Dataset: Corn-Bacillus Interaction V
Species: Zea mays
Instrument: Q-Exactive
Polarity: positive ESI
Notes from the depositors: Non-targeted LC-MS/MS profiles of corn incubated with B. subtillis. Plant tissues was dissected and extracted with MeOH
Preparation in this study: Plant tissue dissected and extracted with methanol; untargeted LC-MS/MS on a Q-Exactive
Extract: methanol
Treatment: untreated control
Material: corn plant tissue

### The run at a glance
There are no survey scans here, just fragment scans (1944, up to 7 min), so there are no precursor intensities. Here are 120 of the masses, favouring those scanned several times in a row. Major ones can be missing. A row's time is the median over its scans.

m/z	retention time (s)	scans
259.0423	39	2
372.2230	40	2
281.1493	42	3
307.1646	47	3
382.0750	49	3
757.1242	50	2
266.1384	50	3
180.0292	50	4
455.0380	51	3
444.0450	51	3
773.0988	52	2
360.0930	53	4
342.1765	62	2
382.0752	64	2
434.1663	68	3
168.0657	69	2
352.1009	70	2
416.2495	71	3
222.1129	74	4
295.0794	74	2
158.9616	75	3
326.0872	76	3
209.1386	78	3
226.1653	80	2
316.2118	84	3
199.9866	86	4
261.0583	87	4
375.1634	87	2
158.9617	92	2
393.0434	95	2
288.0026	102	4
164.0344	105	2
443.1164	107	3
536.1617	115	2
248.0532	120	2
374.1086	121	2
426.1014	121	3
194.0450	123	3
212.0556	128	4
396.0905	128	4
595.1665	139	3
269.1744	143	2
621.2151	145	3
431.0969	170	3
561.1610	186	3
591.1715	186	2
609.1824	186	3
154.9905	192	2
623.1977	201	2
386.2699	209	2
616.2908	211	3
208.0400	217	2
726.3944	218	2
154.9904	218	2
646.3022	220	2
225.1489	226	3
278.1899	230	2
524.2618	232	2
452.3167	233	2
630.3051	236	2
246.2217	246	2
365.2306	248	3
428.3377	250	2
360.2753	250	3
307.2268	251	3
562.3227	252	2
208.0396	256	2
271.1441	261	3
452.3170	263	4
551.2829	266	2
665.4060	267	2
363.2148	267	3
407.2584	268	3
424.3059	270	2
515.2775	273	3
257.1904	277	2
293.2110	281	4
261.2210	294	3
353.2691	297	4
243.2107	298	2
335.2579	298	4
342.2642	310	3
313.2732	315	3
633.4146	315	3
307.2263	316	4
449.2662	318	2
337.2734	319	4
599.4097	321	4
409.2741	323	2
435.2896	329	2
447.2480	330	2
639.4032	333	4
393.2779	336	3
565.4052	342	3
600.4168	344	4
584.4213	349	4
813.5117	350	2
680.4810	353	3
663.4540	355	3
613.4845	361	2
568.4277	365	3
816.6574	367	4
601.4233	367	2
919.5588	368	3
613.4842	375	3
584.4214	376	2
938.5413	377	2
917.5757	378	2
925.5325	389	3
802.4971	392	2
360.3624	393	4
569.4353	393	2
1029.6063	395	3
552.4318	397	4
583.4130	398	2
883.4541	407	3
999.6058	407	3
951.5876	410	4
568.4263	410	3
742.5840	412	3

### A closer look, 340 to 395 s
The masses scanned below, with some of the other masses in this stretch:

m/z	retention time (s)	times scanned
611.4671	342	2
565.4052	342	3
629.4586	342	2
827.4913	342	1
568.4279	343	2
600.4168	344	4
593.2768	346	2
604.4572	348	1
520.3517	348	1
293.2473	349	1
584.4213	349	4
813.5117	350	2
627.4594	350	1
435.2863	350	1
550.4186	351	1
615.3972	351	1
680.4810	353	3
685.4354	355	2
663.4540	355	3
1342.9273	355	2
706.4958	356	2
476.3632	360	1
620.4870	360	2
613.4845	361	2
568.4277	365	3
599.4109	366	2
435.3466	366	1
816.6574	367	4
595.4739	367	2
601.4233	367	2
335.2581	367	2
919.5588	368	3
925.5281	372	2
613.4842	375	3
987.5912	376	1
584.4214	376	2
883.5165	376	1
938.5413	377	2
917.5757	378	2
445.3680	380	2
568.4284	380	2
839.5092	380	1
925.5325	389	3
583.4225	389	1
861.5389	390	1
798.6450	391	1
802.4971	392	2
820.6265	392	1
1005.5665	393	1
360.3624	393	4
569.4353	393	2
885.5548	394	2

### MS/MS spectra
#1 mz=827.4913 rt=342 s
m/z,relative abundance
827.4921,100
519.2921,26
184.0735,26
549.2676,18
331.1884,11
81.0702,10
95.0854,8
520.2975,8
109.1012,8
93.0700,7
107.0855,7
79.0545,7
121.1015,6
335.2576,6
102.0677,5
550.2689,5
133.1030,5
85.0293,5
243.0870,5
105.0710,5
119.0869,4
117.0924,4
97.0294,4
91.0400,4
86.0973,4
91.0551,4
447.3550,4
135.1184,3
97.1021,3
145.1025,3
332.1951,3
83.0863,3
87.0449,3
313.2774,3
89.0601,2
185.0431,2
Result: Fragments with one fitting formula: 109.1012 C8H13+, 107.0855 C8H11+, 97.1021 C7H13+, 95.0854 C7H11+, 93.0700 C7H9+, 91.0551 C7H7+, 89.0601 C4H9O2+, 87.0449 C4H7O2+, 86.0973 C5H12N+, 85.0293 C4H5O2+, 83.0863 C6H11+, 81.0702 C6H9+, 79.0545 C6H7+.

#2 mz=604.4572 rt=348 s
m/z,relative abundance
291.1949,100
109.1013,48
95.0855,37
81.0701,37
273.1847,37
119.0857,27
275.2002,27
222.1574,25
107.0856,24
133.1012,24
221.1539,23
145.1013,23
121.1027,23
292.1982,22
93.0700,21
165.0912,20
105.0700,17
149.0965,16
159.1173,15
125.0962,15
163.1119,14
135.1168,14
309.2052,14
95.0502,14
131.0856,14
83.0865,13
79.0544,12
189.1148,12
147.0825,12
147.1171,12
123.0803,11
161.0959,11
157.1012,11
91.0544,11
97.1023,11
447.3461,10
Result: Formula candidates: C36H62NO6+ 0.67. Assuming C36H62NO6+: assigned ions: 447.3461 C28H47O4+, 309.2052 C18H29O4+, 291.1949 C18H27O3+, 275.2002 C18H27O2+, 273.1847 C18H25O2+, 221.1539 C14H21O2+, 165.0912 C10H13O2+, 163.1119 C11H15O+, 161.0959 C11H13O+, 159.1173 C12H15+, 157.1012 C12H13+, 149.0965 C10H13O+, 147.1171 C11H15+, 145.1013 C11H13+, 135.1168 C10H15+, 133.1012 C10H13+, 131.0856 C10H11+, 125.0962 C8H13O+, 123.0803 C8H11O+, 119.0857 C9H11+, 109.1013 C8H13+, 107.0856 C8H11+, 105.0700 C8H9+, 95.0855 C7H11+, 93.0700 C7H9+, 91.0544 C7H7+, 83.0865 C6H11+, 81.0701 C6H9+, 79.0544 C6H7+.

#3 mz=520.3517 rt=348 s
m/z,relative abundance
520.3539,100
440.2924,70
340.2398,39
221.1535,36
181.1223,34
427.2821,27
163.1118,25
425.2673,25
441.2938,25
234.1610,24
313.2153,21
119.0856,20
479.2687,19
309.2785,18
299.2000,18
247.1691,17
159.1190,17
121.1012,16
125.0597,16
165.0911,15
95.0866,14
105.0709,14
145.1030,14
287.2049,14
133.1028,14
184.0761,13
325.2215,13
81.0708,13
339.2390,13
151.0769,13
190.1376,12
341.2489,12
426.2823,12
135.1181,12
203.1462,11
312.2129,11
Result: Fragments with one fitting formula: 119.0856 C9H11+, 81.0708 C6H9+.

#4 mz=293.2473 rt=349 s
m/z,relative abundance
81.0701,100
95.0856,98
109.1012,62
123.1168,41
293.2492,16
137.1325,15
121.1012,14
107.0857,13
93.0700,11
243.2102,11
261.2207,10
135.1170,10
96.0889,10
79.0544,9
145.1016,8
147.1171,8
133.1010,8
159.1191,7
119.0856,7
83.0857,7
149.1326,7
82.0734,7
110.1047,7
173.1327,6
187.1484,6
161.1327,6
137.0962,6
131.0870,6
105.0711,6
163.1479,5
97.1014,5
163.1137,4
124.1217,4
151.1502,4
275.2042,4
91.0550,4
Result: Tentatively the lipid FA 18:3 methyl ester (C19H32O2, [M+H]+). Estimated probability 0.54.
Assigned peaks: 79.0544: C6H7+ | 81.0701: C6H9+ | 83.0857: C6H11+ | 93.0700: C7H9+ | 95.0856: C7H11+ | 97.1014: C7H13+ | 107.0857: C8H11+ | 109.1012: C8H13+ | 119.0856: C9H11+ | 123.1168: C9H15+ | 133.1010: C10H13+ | 135.1170: C10H15+ | 137.0962: C9H13O+ | 137.1325: C10H17+ | 145.1016: C11H13+ | 147.1171: C11H15+ | 149.1326: C11H17+ | 161.1327: C12H17+ | 163.1479: C12H19+ | 243.2102: C18H27+ | 261.2207: C18H29O+ | 293.2492: precursor

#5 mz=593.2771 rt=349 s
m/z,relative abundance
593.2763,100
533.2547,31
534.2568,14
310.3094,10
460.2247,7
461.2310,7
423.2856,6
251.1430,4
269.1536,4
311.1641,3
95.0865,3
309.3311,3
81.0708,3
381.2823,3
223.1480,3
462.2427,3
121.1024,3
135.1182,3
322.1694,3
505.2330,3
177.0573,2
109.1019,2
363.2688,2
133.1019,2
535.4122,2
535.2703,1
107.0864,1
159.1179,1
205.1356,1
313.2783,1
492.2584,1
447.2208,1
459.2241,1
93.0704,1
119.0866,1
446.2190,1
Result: Neutral losses: C2H4O2 to 533.2547. Fragments with one fitting formula: 133.1019 C10H13+, 109.1019 C8H13+, 95.0865 C7H11+, 81.0708 C6H9+.

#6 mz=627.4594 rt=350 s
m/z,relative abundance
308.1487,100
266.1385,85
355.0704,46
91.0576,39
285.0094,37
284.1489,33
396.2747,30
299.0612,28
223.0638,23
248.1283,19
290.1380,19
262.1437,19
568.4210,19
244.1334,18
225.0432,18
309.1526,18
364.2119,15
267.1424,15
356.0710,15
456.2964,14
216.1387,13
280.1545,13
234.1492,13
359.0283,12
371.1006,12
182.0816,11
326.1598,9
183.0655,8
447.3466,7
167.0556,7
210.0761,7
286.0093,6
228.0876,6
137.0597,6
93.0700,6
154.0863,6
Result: Likely formula C34H59NO8 ([M+NH4]+, ion C34H63N2O8+). This scan alone may not settle the call. Estimated probability 0.71.
Assigned peaks: 93.0700: C7H9+ | 137.0597: C8H9O2+ | 154.0863: C8H12NO2+ | 167.0556: C5H11O6+ | 182.0816: C9H12NO3+ | 183.0655: C9H11O4+ | 210.0761: C10H12NO4+ | 216.1387: C14H18NO+ | 223.0638: C14H9NO2+• | 225.0432: C13H7NO3+• | 228.0876: C10H14NO5+ | 234.1492: C14H20NO2+ | 244.1334: C15H18NO2+ | 248.1283: C14H18NO3+ | 262.1437: C15H20NO3+ | 266.1385: C14H20NO4+ | 280.1545: C15H22NO4+ | 284.1489: C14H22NO5+ | 290.1380: C16H20NO4+ | 308.1487: C16H22NO5+ | 326.1598: C16H24NO6+ | 396.2747: C22H38NO5+ | 447.3466: C28H47O4+ | 456.2964: C24H42NO7+ | 568.4210: C32H58NO7+

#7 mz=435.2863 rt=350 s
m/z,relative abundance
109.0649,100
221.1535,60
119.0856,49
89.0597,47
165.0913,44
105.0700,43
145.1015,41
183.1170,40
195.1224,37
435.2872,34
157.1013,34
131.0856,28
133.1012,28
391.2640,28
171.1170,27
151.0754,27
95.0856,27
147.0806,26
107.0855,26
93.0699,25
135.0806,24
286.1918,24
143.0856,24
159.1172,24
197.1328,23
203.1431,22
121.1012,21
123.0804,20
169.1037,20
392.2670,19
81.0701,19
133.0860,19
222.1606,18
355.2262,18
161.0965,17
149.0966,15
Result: Ion formula probably C27H40NaO3+. This ion alone may not settle the call. Estimated probability 0.78.
Assigned peaks: 81.0701: C6H9+ | 93.0699: C7H9+ | 95.0856: C7H11+ | 105.0700: C8H9+ | 107.0855: C8H11+ | 109.0649: C7H9O+ | 119.0856: C9H11+ | 123.0804: C8H11O+ | 131.0856: C10H11+ | 133.1012: C10H13+ | 135.0806: C9H11O+ | 143.0856: C11H11+ | 145.1015: C11H13+ | 147.0806: C10H11O+ | 149.0966: C10H13O+ | 151.0754: C9H11O2+ | 157.1013: C12H13+ | 159.1172: C12H15+ | 161.0965: C11H13O+ | 165.0913: C10H13O2+ | 171.1170: C13H15+ | 183.1170: C14H15+ | 197.1328: C15H17+ | 203.1431: C14H19O+ | 221.1535: C14H21O2+ | 222.1606: C14H22O2+• | 392.2670: C25H37NaO2+• | 435.2872: precursor

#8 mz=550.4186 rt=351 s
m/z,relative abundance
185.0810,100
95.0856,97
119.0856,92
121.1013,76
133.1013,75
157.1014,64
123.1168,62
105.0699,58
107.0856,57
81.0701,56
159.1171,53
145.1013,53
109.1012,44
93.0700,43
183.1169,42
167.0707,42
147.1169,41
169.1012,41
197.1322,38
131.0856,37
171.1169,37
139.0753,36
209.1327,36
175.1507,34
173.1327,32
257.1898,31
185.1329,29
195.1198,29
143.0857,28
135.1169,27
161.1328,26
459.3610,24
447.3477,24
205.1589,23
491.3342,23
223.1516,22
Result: Fragments with one fitting formula: 173.1327 C13H17+, 171.1169 C13H15+, 169.1012 C13H13+, 161.1328 C12H17+, 159.1171 C12H15+, 157.1014 C12H13+, 147.1169 C11H15+, 145.1013 C11H13+, 143.0857 C11H11+, 135.1169 C10H15+, 133.1013 C10H13+, 131.0856 C10H11+, 123.1168 C9H15+, 119.0856 C9H11+, 109.1012 C8H13+, 107.0856 C8H11+, 105.0699 C8H9+, 95.0856 C7H11+, 93.0700 C7H9+, 81.0701 C6H9+.

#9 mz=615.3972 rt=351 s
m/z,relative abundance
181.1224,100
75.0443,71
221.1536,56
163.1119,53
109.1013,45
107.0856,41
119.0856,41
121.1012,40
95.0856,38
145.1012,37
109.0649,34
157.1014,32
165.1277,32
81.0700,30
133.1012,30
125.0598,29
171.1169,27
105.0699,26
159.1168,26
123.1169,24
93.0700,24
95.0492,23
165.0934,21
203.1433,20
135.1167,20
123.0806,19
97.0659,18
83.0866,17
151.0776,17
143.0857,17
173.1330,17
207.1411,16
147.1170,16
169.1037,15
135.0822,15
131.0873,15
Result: Fragments with one fitting formula: 173.1330 C13H17+, 171.1169 C13H15+, 165.1277 C11H17O+, 159.1168 C12H15+, 157.1014 C12H13+, 147.1170 C11H15+, 145.1012 C11H13+, 143.0857 C11H11+, 135.1167 C10H15+, 133.1012 C10H13+, 123.1169 C9H15+, 123.0806 C8H11O+, 119.0856 C9H11+, 109.1013 C8H13+, 109.0649 C7H9O+, 107.0856 C8H11+, 105.0699 C8H9+, 95.0856 C7H11+, 95.0492 C6H7O+, 93.0700 C7H9+, 81.0700 C6H9+, 75.0443 C3H7O2+.

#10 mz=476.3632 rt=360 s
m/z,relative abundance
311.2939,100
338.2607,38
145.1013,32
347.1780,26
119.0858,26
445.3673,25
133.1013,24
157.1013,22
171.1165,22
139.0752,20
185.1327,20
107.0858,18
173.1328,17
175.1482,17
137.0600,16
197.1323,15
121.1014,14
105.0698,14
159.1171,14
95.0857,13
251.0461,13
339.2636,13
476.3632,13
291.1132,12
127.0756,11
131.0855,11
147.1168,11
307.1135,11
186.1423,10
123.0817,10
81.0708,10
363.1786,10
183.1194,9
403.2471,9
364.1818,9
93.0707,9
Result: Fragments with one fitting formula: 173.1328 C13H17+, 171.1165 C13H15+, 159.1171 C12H15+, 157.1013 C12H13+, 147.1168 C11H15+, 145.1013 C11H13+, 133.1013 C10H13+, 131.0855 C10H11+, 127.0756 C7H11O2+, 119.0858 C9H11+, 107.0858 C8H11+, 105.0698 C8H9+, 95.0857 C7H11+, 93.0707 C7H9+. Formula candidates: C31H46N3O+ 0.15.

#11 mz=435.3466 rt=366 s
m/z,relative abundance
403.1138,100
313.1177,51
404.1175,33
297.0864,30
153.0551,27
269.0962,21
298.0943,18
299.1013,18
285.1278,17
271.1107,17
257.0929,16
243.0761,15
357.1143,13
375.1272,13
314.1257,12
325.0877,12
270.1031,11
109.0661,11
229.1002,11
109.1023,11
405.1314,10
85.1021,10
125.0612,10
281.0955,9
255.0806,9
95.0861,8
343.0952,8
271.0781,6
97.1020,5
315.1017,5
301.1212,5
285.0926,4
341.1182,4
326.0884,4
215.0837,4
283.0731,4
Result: Fragments with one fitting formula: 153.0551 C8H9O3+, 97.1020 C7H13+, 95.0861 C7H11+, 85.1021 C6H13+.

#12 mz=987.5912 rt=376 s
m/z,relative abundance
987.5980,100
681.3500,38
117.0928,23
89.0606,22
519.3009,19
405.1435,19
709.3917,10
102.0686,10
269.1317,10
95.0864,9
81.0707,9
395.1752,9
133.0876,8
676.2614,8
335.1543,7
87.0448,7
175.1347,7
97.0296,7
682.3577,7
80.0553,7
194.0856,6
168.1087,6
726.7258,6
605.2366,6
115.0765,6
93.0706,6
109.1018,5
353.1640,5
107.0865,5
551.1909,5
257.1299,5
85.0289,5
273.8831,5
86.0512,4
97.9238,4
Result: Fragments with one fitting formula: 109.1018 C8H13+, 107.0865 C8H11+, 95.0864 C7H11+, 93.0706 C7H9+, 89.0606 C4H9O2+, 87.0448 C4H7O2+, 85.0289 C4H5O2+, 81.0707 C6H9+. Possible markers: 89.0606 (polyethylene glycol unit).

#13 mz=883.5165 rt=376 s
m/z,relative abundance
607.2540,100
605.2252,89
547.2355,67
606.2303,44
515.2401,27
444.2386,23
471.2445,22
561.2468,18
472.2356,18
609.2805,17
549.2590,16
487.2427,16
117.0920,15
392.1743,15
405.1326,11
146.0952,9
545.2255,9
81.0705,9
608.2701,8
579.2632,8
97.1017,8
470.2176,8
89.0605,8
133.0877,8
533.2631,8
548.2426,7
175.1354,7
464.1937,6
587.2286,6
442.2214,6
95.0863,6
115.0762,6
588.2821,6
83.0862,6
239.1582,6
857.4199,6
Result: Fragments with one fitting formula: 115.0762 C6H11O2+, 97.1017 C7H13+, 95.0863 C7H11+, 89.0605 C4H9O2+, 83.0862 C6H11+, 81.0705 C6H9+.

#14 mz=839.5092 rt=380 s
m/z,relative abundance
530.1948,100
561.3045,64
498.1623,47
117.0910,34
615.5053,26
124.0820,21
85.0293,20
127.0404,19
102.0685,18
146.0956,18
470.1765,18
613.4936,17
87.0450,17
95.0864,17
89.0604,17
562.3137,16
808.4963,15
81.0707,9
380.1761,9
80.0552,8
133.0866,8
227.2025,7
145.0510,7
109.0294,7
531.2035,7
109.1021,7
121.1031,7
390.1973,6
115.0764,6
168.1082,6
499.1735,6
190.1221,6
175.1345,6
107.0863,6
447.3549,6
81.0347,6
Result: Fragments with one fitting formula: 133.0866 C6H13O3+, 109.1021 C8H13+, 107.0863 C8H11+, 95.0864 C7H11+, 89.0604 C4H9O2+, 85.0293 C4H5O2+, 81.0707 C6H9+. Possible markers: 89.0604 (polyethylene glycol unit).

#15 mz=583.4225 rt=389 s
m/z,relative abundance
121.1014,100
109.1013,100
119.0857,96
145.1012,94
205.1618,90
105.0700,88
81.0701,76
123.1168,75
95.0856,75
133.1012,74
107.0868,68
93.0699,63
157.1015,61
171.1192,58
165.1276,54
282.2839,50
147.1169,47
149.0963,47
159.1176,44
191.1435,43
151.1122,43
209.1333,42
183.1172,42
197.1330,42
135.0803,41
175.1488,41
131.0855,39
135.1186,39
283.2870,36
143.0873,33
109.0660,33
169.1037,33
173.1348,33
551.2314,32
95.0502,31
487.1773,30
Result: Fragments with one fitting formula: 165.1276 C11H17O+, 159.1176 C12H15+, 157.1015 C12H13+, 151.1122 C10H15O+, 149.0963 C10H13O+, 147.1169 C11H15+, 145.1012 C11H13+, 133.1012 C10H13+, 131.0855 C10H11+, 123.1168 C9H15+, 119.0857 C9H11+, 109.1013 C8H13+, 105.0700 C8H9+, 95.0856 C7H11+, 93.0699 C7H9+, 81.0701 C6H9+. Formula candidates: C33H59O8+ 0.14.

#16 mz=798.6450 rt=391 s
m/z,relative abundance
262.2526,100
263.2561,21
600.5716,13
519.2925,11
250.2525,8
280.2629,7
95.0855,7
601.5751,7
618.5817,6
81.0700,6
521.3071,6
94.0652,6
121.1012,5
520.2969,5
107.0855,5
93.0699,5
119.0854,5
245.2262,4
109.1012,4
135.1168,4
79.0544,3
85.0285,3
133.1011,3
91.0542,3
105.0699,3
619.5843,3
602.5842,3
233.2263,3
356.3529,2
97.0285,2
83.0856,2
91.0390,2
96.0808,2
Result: Tentatively the lipid HexCer 40:2;O3 (C46H87NO9, [M+H]+). Estimated probability 0.51.
Assigned peaks: 81.0700: C6H9+ | 93.0699: C7H9+ | 94.0652: C6H8N+ | 95.0855: C7H11+ | 107.0855: C8H11+ | 119.0854: C9H11+ | 245.2262: C18H29+ | 250.2525: C17H32N+ | 262.2526: C18H32N+ | 280.2629: C18H34NO+ | 600.5716: C40H74NO2+ | 601.5751: C37H77O5+ | 618.5817: C40H76NO3+

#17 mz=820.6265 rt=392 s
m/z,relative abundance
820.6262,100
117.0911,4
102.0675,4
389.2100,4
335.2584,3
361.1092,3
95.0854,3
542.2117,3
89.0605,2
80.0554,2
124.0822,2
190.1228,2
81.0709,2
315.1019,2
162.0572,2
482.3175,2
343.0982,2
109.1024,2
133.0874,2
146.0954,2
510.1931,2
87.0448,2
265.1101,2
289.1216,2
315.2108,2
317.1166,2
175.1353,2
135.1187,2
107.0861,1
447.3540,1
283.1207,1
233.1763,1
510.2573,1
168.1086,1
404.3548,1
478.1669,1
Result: Comes out with scan 16, and the two masses fit one molecule, C46H87NO9, as [M+H]+ there and [M+Na]+ here. From this scan alone: Ion formula probably C48H87NO7P+. This scan alone may not settle the call. Estimated probability 0.77.
Assigned peaks: 81.0709: C6H9+ | 87.0448: C4H7O2+ | 95.0854: C7H11+ | 107.0861: C8H11+ | 117.0911: C6H13O2+ | 175.1353: C12H17N+• | 190.1228: C12H16NO+ | 233.1763: C15H23NO+• | 265.1101: C17H15NO2+• | 283.1207: C17H17NO3+• | 315.2108: C24H27+ | 335.2584: C21H35O3+ | 404.3548: C26H46NO2+ | 482.3175: C27H47O5P+• | 820.6262: precursor

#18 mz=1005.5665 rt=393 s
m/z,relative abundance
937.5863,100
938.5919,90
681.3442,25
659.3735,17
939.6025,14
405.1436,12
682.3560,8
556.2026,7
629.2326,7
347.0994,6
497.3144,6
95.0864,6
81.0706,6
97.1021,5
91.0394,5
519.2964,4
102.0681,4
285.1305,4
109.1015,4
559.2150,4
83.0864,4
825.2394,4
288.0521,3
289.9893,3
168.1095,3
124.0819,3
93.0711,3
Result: Fragments with one fitting formula: 97.1021 C7H13+, 95.0864 C7H11+, 81.0706 C6H9+.

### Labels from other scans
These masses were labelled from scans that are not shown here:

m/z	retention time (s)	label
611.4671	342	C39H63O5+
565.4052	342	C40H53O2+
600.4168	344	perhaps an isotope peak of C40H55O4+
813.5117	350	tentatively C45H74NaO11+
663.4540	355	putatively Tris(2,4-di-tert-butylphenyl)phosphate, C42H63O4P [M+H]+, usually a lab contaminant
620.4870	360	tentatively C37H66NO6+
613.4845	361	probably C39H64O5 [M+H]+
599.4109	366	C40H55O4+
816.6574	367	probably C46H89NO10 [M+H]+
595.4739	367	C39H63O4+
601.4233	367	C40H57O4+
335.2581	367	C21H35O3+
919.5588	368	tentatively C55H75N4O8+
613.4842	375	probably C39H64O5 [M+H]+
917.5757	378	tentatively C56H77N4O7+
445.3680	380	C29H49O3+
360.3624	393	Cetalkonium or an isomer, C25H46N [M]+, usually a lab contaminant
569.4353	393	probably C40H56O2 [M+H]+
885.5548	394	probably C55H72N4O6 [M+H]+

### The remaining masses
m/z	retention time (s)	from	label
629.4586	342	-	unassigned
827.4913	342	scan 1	unassigned
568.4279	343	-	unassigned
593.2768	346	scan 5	unassigned
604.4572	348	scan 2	unassigned
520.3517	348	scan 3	unassigned
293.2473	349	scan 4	tentatively FA 18:3 methyl ester, C19H32O2 [M+H]+
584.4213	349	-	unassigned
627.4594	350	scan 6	probably C34H59NO8 [M+NH4]+
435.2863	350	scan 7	tentatively C27H40NaO3+
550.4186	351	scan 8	unassigned
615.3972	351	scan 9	unassigned
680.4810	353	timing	probably [M+NH4]+ of the molecule that gives 663.4540 (putatively Tris(2,4-di-tert-butylphenyl)phosphate), usually a lab contaminant
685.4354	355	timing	probably [M+Na]+ of the molecule that gives 663.4540 (putatively Tris(2,4-di-tert-butylphenyl)phosphate), usually a lab contaminant
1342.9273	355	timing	probably [2M+NH4]+ of the molecule that gives 663.4540 (putatively Tris(2,4-di-tert-butylphenyl)phosphate), usually a lab contaminant
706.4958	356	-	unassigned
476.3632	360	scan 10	unassigned
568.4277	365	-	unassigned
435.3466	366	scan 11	unassigned
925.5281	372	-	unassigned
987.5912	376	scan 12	unassigned
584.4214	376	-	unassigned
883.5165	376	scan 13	unassigned
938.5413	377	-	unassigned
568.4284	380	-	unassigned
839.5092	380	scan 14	unassigned
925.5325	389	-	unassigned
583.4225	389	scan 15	unassigned
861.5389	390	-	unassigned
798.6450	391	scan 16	tentatively HexCer 40:2;O3, C46H87NO9 [M+H]+
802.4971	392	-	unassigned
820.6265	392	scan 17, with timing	tentatively C48H87NO7P+, though it may just be [M+Na]+ of the molecule that gives 798.6450 (tentatively HexCer 40:2;O3)
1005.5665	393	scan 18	unassigned

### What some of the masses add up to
- At 355 s, 4 masses probably come from one molecule, putatively Tris(2,4-di-tert-butylphenyl)phosphate (C42H63O4P), usually a lab contaminant: 663.4540 [M+H]+, 685.4354 [M+Na]+, 680.4810 [M+NH4]+ and 1342.9273 [2M+NH4]+.